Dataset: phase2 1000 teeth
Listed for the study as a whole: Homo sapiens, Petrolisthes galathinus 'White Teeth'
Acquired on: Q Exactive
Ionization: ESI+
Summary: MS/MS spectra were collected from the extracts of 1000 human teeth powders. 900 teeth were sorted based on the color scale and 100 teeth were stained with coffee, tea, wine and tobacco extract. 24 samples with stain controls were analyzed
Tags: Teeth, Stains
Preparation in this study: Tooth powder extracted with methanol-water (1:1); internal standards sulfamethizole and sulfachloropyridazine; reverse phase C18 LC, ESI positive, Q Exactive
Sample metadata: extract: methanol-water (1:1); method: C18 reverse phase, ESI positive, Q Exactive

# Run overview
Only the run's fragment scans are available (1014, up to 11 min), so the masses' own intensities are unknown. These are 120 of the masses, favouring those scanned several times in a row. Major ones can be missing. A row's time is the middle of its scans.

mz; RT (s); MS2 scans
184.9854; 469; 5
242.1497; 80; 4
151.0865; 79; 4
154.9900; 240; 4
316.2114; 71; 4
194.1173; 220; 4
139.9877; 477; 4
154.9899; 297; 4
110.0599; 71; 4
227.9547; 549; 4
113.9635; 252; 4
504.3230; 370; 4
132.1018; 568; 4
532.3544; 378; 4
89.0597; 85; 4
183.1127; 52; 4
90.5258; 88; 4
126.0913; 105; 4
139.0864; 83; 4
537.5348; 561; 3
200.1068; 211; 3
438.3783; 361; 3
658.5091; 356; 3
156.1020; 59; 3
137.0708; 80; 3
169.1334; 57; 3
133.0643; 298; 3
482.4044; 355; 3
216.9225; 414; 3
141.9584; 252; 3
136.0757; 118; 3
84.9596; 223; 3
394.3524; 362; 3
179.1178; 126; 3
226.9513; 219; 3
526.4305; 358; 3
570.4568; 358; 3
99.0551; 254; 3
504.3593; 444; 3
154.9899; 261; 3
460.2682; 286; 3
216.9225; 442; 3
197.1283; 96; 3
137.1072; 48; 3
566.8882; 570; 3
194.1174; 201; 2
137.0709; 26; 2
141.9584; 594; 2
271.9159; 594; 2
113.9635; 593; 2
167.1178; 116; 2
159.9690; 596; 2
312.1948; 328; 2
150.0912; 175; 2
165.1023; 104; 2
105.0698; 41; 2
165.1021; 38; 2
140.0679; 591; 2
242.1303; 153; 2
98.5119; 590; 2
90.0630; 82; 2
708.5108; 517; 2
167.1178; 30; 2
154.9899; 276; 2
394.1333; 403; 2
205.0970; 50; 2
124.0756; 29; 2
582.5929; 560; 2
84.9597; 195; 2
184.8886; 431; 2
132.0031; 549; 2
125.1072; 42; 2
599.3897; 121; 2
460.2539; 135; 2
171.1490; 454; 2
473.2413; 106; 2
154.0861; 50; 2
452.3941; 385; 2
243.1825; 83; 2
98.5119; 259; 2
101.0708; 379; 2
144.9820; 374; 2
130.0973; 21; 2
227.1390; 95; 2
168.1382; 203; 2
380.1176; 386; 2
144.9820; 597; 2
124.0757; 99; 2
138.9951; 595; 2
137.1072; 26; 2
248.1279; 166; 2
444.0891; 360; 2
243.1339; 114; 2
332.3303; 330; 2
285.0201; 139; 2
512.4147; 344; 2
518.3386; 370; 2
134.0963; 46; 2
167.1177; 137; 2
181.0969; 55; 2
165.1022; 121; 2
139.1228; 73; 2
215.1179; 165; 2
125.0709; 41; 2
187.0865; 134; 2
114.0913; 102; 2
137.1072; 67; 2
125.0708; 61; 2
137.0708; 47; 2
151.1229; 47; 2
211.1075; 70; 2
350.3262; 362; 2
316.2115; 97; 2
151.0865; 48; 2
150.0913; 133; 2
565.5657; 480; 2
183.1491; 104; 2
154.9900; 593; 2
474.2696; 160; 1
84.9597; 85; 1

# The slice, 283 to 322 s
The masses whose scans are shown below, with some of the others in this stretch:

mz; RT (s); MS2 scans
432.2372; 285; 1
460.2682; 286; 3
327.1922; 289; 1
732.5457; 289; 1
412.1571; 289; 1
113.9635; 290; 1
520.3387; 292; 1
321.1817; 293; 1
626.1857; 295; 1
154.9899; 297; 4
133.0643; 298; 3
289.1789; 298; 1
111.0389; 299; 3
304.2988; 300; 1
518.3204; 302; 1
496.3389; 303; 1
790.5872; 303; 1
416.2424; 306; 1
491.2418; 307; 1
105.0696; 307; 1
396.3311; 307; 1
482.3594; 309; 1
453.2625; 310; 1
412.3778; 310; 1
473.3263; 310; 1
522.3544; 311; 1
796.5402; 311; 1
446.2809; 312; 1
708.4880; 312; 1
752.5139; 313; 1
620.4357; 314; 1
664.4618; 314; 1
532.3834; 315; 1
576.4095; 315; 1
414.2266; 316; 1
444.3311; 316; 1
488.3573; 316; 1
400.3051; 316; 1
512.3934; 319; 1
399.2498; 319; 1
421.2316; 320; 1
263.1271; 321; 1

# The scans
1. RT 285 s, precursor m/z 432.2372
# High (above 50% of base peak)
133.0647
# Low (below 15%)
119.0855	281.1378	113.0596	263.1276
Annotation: The ion is C24H34NO6+. Confidence 0.99.
Peak assignments:
- 113.0596 C6H9O2+
- 119.0855 C9H11+
- 133.0647 C9H9O+
- 263.1276 C15H19O4+
- 281.1378 C15H21O5+

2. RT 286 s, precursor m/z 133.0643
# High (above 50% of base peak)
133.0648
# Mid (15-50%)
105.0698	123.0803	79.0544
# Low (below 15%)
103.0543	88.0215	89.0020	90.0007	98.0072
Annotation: The ion is C9H9O+. Confidence 1.00.
Peak assignments:
- 79.0544 C6H7+
- 103.0543 C8H7+
- 105.0698 C8H9+
- 133.0648 precursor

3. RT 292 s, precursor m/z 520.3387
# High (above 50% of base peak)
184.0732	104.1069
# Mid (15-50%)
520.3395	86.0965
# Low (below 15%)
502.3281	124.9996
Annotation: lysophosphatidylcholine; LPC 18:2; C26H50NO7P; [M+H]+.
Peak assignments:
- 86.0965 C5H12N+
- 104.1069 C5H14NO+
- 124.9996 C2H6O4P+
- 184.0732 C5H15NO4P+
- 502.3281 C26H49NO6P+
- 520.3395 precursor

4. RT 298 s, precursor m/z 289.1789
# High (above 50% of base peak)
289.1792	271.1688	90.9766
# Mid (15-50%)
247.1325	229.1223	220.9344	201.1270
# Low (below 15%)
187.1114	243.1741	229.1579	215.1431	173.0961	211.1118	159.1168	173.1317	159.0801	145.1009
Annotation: C18H25O3+; most likely C18H24O3 as [M+H]+. No structure assigned. Confidence 0.83.
Peak assignments:
- 159.1168 C12H15+
- 173.0961 C12H13O+
- 173.1317 C13H17+
- 187.1114 C13H15O+
- 201.1270 C14H17O+
- 211.1118 C15H15O+
- 215.1431 C15H19O+
- 229.1223 C15H17O2+
- 229.1579 C16H21O+
- 243.1741 C17H23O+
- 247.1325 C15H19O3+
- 271.1688 C18H23O2+
- 289.1792 precursor

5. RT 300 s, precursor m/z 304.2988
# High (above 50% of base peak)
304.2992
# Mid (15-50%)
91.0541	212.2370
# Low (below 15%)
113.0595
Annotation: Benzododecinium, CCCCCCCCCCCC[N+](C)(C)Cc1ccccc1 or a close isomer (C21H38N, [M]+). Confidence 0.97.
Peak assignments:
- 91.0541 C7H7+
- 212.2370 C14H30N+
- 304.2992 precursor

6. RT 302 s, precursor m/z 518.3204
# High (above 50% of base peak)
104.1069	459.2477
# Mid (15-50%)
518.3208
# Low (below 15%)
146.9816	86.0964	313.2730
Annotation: C24H50NO7P, seen as [M+Na]+: LPC 16:0.
Peak assignments:
- 86.0964 C5H12N+
- 104.1069 C5H14NO+
- 146.9816 C2H5NaO4P+
- 313.2730 C19H37O3+
- 459.2477 C21H41NaO7P+
- 518.3208 precursor

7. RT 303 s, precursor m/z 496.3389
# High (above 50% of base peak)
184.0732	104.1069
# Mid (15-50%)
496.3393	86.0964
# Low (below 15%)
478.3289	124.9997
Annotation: Comes out with scan 6, and together they fit one molecule, C24H50NO7P, as [M+Na]+ there and [M+H]+ here. [M+H]+ of LPC 16:0, C24H50NO7P (rule-based lipid annotation).
Peak assignments:
- 86.0964 C5H12N+
- 104.1069 C5H14NO+
- 124.9997 C2H6O4P+
- 184.0732 C5H15NO4P+
- 478.3289 C24H49NO6P+
- 496.3393 precursor

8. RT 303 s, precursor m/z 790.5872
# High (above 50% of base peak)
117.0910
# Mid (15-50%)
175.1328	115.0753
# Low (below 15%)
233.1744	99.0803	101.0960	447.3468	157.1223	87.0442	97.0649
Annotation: Likely CC(O)COC(C)COC(C)COC(C)COC(C)COC(C)COC(C)COC(C)COC(C)COC(C)COC(C)COC(C)COC(C)CO (C39H80O14, [M+NH4]+). Confidence 0.76.
Structure candidates for C39H80O14 [M+NH4]+, most likely first:
- CC(O)COC(C)COC(C)COC(C)COC(C)COC(C)COC(C)COC(C)COC(C)COC(C)COC(C)COC(C)COC(C)CO, p=0.76
- other, p=0.24
Peak assignments:
- 87.0442 C4H7O2+
- 99.0803 C6H11O+
- 101.0960 C6H13O+
- 115.0753 C6H11O2+
- 117.0910 C6H13O2+
- 157.1223 C9H17O2+
- 175.1328 C9H19O3+
- 233.1744 C12H25O4+

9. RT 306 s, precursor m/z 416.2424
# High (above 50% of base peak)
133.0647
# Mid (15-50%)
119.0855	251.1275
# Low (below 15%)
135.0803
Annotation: The ion is C24H34NO5+. Confidence 0.97.
Peak assignments:
- 119.0855 C9H11+
- 133.0647 C9H9O+
- 135.0803 C9H11O+
- 251.1275 C14H19O4+

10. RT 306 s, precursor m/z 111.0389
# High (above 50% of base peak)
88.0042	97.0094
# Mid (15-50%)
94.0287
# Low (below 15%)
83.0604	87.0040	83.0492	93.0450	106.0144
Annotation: No formula scored well. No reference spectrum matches.

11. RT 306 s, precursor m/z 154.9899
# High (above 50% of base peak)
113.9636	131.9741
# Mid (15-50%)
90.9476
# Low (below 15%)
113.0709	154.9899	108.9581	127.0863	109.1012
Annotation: Likely inorganic or metal-containing ion. Confidence 0.80.

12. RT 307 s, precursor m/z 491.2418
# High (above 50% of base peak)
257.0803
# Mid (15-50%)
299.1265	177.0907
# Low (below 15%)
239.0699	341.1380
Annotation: C30H35O6+; most likely C30H34O6 as [M+H]+. No structure assigned. Confidence 0.76.
Peak assignments:
- 177.0907 C11H13O2+
- 239.0699 C15H11O3+
- 257.0803 C15H13O4+
- 299.1265 C18H19O4+
- 341.1380 C20H21O5+

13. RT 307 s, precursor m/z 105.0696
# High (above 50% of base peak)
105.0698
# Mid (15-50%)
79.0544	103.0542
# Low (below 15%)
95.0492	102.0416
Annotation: The ion is C8H9+. Confidence 1.00.
Peak assignments:
- 79.0544 C6H7+
- 105.0698 precursor

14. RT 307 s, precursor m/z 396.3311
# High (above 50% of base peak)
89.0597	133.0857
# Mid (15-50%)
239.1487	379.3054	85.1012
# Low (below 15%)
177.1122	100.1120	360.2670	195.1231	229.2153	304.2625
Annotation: Tentatively 2-[2-[2-[2-(2-decoxyethoxy)ethoxy]ethoxy]ethoxy]ethanol, CCCCCCCCCCOCCOCCOCCOCCOCCO or a related isomer (C20H42O6, [M+NH4]+). Confidence 0.50.
Peak assignments:
- 85.1012 C6H13+
- 89.0597 C4H9O2+
- 133.0857 C6H13O3+
- 177.1122 C8H17O4+
- 195.1231 C8H19O5+
- 239.1487 C10H23O6+
- 379.3054 C20H43O6+

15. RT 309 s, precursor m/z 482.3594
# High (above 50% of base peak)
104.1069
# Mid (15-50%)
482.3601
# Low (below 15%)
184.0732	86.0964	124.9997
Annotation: Likely the lipid LPC O-16:0 (C24H52NO6P, [M+H]+). Confidence 0.84.
Peak assignments:
- 86.0964 C5H12N+
- 104.1069 C5H14NO+
- 124.9997 C2H6O4P+
- 184.0732 C5H15NO4P+
- 482.3601 precursor

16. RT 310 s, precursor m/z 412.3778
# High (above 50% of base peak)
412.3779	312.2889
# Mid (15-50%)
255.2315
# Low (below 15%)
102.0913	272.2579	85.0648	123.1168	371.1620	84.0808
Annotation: C25H50NO3+; most likely C25H49NO3 as [M+H]+. No structure assigned. Confidence 0.90. Class: Fatty Acyls.
Structure candidates for C25H49NO3 [M+H]+, most likely first:
- CCCCCCCCCCCCCC(=O)OCCN1C(C)(C)CC(O)CC1(C)C (in silico), p=0.18
- other, p=0.82
Peak assignments:
- 85.0648 C5H9O+
- 102.0913 C5H12NO+
- 123.1168 C9H15+
- 255.2315 C16H31O2+
- 272.2579 C16H34NO2+
- 312.2889 C19H38NO2+
- 412.3779 precursor

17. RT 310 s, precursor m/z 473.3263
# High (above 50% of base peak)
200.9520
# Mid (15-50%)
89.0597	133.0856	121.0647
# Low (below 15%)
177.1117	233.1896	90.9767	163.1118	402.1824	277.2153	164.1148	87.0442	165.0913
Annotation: Low-mass fragments fit 163.1118 C11H15O+, 121.0647 C8H9O+, 89.0597 C4H9O2+, 87.0442 C4H7O2+. Often a marker: 89.0597 (polyethylene glycol unit); isomers are possible. No formula scored well. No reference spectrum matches.

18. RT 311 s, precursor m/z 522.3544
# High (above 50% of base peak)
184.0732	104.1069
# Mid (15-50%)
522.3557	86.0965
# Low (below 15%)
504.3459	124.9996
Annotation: Fragments are those of a lysophosphatidylcholine. Mass fits LPC 18:1, C26H52NO7P, as [M+H]+. Double-bond position and branching are not determined.
Peak assignments:
- 86.0965 C5H12N+
- 104.1069 C5H14NO+
- 124.9996 C2H6O4P+
- 184.0732 C5H15NO4P+
- 504.3459 C26H51NO6P+
- 522.3557 precursor

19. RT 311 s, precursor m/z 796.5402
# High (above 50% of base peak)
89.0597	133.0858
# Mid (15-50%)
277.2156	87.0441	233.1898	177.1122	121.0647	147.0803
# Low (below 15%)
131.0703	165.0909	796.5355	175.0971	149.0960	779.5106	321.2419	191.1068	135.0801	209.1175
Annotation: C40H78NO14+; most likely C40H74O14 as [M+NH4]+. No structure assigned. Confidence 0.97.
Structure candidates for C40H74O14 [M+NH4]+, most likely first:
- Triton X-100.13, CC(C)(C)CC(C)(C)c1ccc(OCCOCCOCCOCCOCCOCCOCCOCCOCCOCCOCCOCCOCCO)cc1, p=0.48
- CCCCCCCCc1ccc(OCCOCCOCCOCCOCCOCCOCCOCCOCCOCCOCCOCCOCCO)cc1, p=0.15
- other, p=0.37
Peak assignments:
- 87.0441 C4H7O2+
- 89.0597 C4H9O2+
- 121.0647 C8H9O+
- 131.0703 C6H11O3+
- 133.0858 C6H13O3+
- 147.0803 C10H11O+
- 149.0960 C10H13O+
- 165.0909 C10H13O2+
- 175.0971 C8H15O4+
- 177.1122 C8H17O4+
- 233.1898 C16H25O+
- 277.2156 C18H29O2+
- 321.2419 C20H33O3+
- 796.5355 precursor

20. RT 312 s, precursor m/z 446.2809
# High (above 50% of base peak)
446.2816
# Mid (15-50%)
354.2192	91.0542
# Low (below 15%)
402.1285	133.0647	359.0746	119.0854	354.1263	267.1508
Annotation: Tentatively Strepthonium A, CC(C)(C)CC(C)(C)c1ccc(OCCOCC[N+](C)(C)Cc2ccccc2)c(Cl)c1 (C27H41ClNO2, [M]+). Confidence 0.53.
Structure candidates for C27H41ClNO2 [M]+, most likely first:
- Strepthonium A, CC(C)(C)CC(C)(C)c1ccc(OCCOCC[N+](C)(C)Cc2ccccc2)c(Cl)c1, p=0.53
- other, p=0.47
Peak assignments:
- 91.0542 C7H7+
- 119.0854 C9H11+
- 133.0647 C9H9O+
- 267.1508 C16H24ClO+
- 354.2192 C20H33ClNO2+
- 446.2816 precursor

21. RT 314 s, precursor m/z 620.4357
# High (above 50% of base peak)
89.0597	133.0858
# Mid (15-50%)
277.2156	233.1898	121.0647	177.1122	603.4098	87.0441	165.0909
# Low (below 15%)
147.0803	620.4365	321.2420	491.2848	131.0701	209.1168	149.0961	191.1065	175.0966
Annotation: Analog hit: Nonoxynol-9 | CCCCCCCCCc1ccc(OCCOCCOCCOCCOCCOCCOCCOCCOCCO)cc1 | [M+NH4]+ | delta -14.0157 | -CH2. That gives C32H58O10 ([M+NH4]+). Probably one CH2 fewer (demethylated form or lower homolog); the site is not known. Treat the relationship as a lead only.
Peak assignments:
- 87.0441 C4H7O2+
- 89.0597 C4H9O2+
- 121.0647 C8H9O+
- 131.0701 C6H11O3+
- 133.0858 C6H13O3+
- 147.0803 C10H11O+
- 149.0961 C10H13O+
- 165.0909 C10H13O2+
- 175.0966 C8H15O4+
- 177.1122 C8H17O4+
- 191.1065 C12H15O2+
- 209.1168 C12H17O3+
- 233.1898 C16H25O+
- 277.2156 C18H29O2+
- 321.2420 C20H33O3+
- 491.2848 C24H43O10+
- 603.4098 C32H59O10+
- 620.4365 precursor

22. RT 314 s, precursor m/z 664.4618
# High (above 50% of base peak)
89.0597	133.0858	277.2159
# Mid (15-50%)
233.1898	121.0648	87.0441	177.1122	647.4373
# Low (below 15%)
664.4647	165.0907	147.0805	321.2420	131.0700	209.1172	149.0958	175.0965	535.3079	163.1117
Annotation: Level 3: related to the [M+NH4]+ ion of Nonoxynol-9, CCCCCCCCCc1ccc(OCCOCCOCCOCCOCCOCCOCCOCCOCCO)cc1, with +CH2O (+30.0106 Da). Ion C34H66NO11+, neutral C34H62O11. The link is tentative.
Peak assignments:
- 87.0441 C4H7O2+
- 89.0597 C4H9O2+
- 121.0648 C8H9O+
- 131.0700 C6H11O3+
- 133.0858 C6H13O3+
- 147.0805 C10H11O+
- 149.0958 C10H13O+
- 163.1117 C11H15O+
- 165.0907 C10H13O2+
- 175.0965 C8H15O4+
- 177.1122 C8H17O4+
- 209.1172 C12H17O3+
- 277.2159 C18H29O2+
- 321.2420 C20H33O3+
- 647.4373 C34H63O11+
- 664.4647 precursor

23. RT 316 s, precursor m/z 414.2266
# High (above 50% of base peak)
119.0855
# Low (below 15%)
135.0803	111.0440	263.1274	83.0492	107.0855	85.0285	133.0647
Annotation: The ion is C24H32NO5+. Confidence 0.96.
Peak assignments:
- 83.0492 C5H7O+
- 107.0855 C8H11+
- 111.0440 C6H7O2+
- 119.0855 C9H11+
- 135.0803 C9H11O+
- 263.1274 C15H19O4+

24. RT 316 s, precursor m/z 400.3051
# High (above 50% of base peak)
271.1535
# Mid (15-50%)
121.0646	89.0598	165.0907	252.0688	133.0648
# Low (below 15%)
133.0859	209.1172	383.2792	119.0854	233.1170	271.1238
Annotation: The ion is C22H42NO5+. Confidence 1.00.
Peak assignments:
- 119.0854 C9H11+
- 121.0646 C8H9O+
- 133.0648 C9H9O+
- 165.0907 C10H13O2+
- 209.1172 C12H17O3+
- 271.1535 C14H23O5+
- 383.2792 C22H39O5+

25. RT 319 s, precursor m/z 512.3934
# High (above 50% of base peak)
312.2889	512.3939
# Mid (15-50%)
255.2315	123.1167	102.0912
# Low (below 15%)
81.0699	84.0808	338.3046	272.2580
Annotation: Best ion formula, uncertain: C29H54NO6+. Confidence 0.77.
Peak assignments:
- 81.0699 C6H9+
- 102.0912 C5H12NO+
- 123.1167 C9H15+
- 255.2315 C16H31O2+
- 312.2889 C19H38NO2+
- 512.3939 precursor

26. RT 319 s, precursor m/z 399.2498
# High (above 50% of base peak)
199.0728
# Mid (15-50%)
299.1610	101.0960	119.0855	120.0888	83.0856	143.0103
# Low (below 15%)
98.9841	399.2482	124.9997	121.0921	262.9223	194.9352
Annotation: Formula C18H39O7P, ion [M+H]+. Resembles Tri(butoxyethyl)phosphate (CCCCOCCOP(=O)(OCCOCCCC)OCCOCCCC) but not peak for peak; possibly an isomer.
Peak assignments:
- 83.0856 C6H11+
- 98.9841 H4O4P+
- 101.0960 C6H13O+
- 124.9997 C2H6O4P+
- 143.0103 C2H8O5P+
- 199.0728 C6H16O5P+
- 299.1610 C12H28O6P+
- 399.2482 precursor

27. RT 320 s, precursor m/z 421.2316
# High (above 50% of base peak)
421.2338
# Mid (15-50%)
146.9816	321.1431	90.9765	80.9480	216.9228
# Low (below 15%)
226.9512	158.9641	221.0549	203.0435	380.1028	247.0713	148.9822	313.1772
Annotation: Comes out with scan 26, and together they fit one molecule, C18H39O7P, as [M+H]+ there and [M+Na]+ here. Likely Tri(butoxyethyl)phosphate, CCCCOCCOP(=O)(OCCOCCCC)OCCOCCCC (C18H39O7P, [M+Na]+).

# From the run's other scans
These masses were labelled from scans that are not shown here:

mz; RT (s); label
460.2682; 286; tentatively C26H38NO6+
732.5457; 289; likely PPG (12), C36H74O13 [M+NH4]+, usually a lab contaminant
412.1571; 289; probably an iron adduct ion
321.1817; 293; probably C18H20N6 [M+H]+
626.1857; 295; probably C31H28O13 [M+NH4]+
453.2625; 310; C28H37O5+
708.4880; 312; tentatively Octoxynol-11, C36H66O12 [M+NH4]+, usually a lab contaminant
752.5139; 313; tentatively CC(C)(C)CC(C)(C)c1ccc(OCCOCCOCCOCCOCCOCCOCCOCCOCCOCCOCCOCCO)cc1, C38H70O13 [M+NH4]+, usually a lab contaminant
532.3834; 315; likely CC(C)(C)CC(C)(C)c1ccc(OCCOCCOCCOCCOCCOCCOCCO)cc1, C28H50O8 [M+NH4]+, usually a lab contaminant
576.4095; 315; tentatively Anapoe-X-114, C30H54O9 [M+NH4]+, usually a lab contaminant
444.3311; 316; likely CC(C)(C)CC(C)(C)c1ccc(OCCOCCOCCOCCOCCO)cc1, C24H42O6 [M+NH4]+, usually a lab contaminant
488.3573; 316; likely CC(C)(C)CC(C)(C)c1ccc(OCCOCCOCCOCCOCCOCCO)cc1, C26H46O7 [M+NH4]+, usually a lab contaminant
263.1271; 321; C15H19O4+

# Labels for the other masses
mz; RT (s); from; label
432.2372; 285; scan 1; C24H34NO6+
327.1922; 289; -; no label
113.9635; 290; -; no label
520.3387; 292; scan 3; LPC 18:2, C26H50NO7P [M+H]+
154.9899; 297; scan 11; probably an inorganic or metal-containing ion
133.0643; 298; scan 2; C9H9O+
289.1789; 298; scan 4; probably C18H24O3 [M+H]+
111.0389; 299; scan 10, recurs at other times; no label (perhaps background, or a peak's tail)
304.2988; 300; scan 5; Benzododecinium or an isomer, C21H38N [M]+, usually a lab contaminant
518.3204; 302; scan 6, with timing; probably [M+Na]+ of the molecule that gives 496.3389 (LPC 16:0)
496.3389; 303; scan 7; LPC 16:0, C24H50NO7P [M+H]+
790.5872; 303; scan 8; likely CC(O)COC(C)COC(C)COC(C)COC(C)COC(C)COC(C)COC(C)COC(C)COC(C)COC(C)COC(C)COC(C)CO, C39H80O14 [M+NH4]+, usually a lab contaminant
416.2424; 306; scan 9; C24H34NO5+
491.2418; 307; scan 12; probably C30H34O6 [M+H]+
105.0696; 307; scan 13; C8H9+
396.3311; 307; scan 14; tentatively 2-[2-[2-[2-(2-decoxyethoxy)ethoxy]ethoxy]ethoxy]ethanol or an isomer, C20H42O6 [M+NH4]+, usually a lab contaminant
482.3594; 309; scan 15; likely LPC O-16:0, C24H52NO6P [M+H]+
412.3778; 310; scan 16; probably C25H49NO3 [M+H]+
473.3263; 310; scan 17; no label
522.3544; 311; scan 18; LPC 18:1, C26H52NO7P [M+H]+
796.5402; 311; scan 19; probably C40H74O14 [M+NH4]+, in a PEG-type series, so probably a contaminant
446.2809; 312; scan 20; tentatively Strepthonium A, C27H41ClNO2 [M]+
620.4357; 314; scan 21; probably C32H58O10 [M+NH4]+, in a PEG-type series, so probably a contaminant
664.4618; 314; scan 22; probably C34H62O11 [M+NH4]+, in a PEG-type series, so probably a contaminant
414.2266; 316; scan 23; C24H32NO5+
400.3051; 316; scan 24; C22H42NO5+, in a PEG-type series, so probably a contaminant
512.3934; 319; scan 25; tentatively C29H54NO6+
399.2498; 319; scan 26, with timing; probably [M+H]+ of the molecule that gives 421.2316 (likely Tri(butoxyethyl)phosphate), usually a lab contaminant
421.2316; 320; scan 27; likely Tri(butoxyethyl)phosphate, C18H39O7P [M+Na]+, usually a lab contaminant

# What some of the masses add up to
- At 303 s, 2 masses probably come from one molecule, LPC 16:0 (C24H50NO7P): 496.3389 [M+H]+ and 518.3204 [M+Na]+.
- At 320 s, 2 masses probably come from one molecule, likely Tri(butoxyethyl)phosphate (C18H39O7P), usually a lab contaminant: 421.2316 [M+Na]+ and 399.2498 [M+H]+.